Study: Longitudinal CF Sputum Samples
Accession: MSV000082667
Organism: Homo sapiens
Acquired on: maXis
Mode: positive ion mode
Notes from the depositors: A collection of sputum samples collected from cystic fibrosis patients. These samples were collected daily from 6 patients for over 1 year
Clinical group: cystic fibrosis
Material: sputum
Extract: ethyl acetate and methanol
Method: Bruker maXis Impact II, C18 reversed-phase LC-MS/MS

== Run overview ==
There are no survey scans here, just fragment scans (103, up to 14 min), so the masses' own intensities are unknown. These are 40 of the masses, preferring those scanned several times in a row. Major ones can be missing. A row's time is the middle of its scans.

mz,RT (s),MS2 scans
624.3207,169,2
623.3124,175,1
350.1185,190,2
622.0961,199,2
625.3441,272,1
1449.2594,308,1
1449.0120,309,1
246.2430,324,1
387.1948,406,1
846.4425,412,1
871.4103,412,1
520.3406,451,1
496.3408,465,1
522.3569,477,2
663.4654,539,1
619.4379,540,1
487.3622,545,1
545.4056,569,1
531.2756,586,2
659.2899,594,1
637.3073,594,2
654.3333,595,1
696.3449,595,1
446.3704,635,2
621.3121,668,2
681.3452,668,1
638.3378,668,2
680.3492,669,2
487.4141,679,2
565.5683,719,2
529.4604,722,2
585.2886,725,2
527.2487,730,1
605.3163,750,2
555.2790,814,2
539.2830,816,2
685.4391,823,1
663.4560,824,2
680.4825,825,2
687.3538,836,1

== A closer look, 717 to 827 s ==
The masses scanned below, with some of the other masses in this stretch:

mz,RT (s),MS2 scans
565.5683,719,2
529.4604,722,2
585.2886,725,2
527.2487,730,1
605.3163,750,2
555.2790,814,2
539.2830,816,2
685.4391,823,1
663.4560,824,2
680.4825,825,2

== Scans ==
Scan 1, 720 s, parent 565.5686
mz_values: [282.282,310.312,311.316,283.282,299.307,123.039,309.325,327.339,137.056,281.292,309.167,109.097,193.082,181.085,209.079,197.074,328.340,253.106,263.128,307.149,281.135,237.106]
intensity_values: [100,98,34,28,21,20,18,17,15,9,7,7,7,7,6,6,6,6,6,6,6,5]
Tentative composition C36H73N2O2+. A better scan would help confirm this.
Peaks:
299.307 C18H39N2O+
309.325 C20H41N2+
310.312 C20H40NO+
327.339 C20H43N2O+
Possible structures for C36H72N2O2 [M+H]+ (probability):
N-[2-(hexadecanoylamino)ethyl]octadecanamide, CCCCCCCCCCCCCCCCCC(=O)NCCNC(=O)CCCCCCCCCCCCCCC (15%)
N-[4-(hexadecanoylamino)butyl]hexadecanamide, CCCCCCCCCCCCCCCC(=O)NCCCCNC(=O)CCCCCCCCCCCCCCC (8%)
none of these (77%)

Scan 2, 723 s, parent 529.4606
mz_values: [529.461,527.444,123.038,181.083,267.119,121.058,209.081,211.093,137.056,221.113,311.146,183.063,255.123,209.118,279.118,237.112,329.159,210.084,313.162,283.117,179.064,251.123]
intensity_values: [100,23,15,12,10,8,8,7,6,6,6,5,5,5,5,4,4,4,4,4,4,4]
Tentative composition C33H62NaO3+. Another ion of the same compound would help confirm this.

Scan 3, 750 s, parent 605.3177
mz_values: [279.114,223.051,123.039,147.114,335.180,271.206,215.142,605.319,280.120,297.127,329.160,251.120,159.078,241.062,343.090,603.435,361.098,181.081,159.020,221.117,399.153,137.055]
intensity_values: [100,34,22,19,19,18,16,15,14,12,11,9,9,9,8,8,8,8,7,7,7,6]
Ion C33H51O6P2+, likely [M+H]+ of C33H50O6P2; structure open. Likely class: Benzene and substituted derivatives.
Peaks:
159.020 C6H8O3P+
215.142 C15H19O+
221.117 C13H17O3+
223.051 C11H12O3P+
271.206 C19H27O+
297.127 C22H17O+
361.098 C15H23O6P2+
605.319 C33H51O6P2+ precursor

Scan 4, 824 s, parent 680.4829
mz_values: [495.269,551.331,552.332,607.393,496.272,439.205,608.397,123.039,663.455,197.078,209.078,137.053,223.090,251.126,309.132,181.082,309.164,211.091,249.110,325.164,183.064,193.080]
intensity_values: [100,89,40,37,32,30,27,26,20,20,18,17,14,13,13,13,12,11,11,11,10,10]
Tentative composition C42H67NO4P+. A better scan would help confirm this.

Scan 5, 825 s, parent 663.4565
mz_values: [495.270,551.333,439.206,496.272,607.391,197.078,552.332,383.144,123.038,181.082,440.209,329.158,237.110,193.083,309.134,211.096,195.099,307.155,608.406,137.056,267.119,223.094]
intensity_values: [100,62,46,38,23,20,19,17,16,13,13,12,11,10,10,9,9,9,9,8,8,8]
Composition C42H64O4P+; not identified further. A better scan would help confirm this.

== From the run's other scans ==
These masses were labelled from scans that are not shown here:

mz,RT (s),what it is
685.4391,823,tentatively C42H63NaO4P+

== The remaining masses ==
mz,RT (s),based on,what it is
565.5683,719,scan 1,tentatively C36H73N2O2+
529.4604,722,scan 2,tentatively C33H62NaO3+
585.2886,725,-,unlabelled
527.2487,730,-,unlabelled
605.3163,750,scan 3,probably C33H50O6P2 [M+H]+
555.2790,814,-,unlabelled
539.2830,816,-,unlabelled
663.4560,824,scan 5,probably C42H64O4P+
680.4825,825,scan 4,tentatively C42H67NO4P+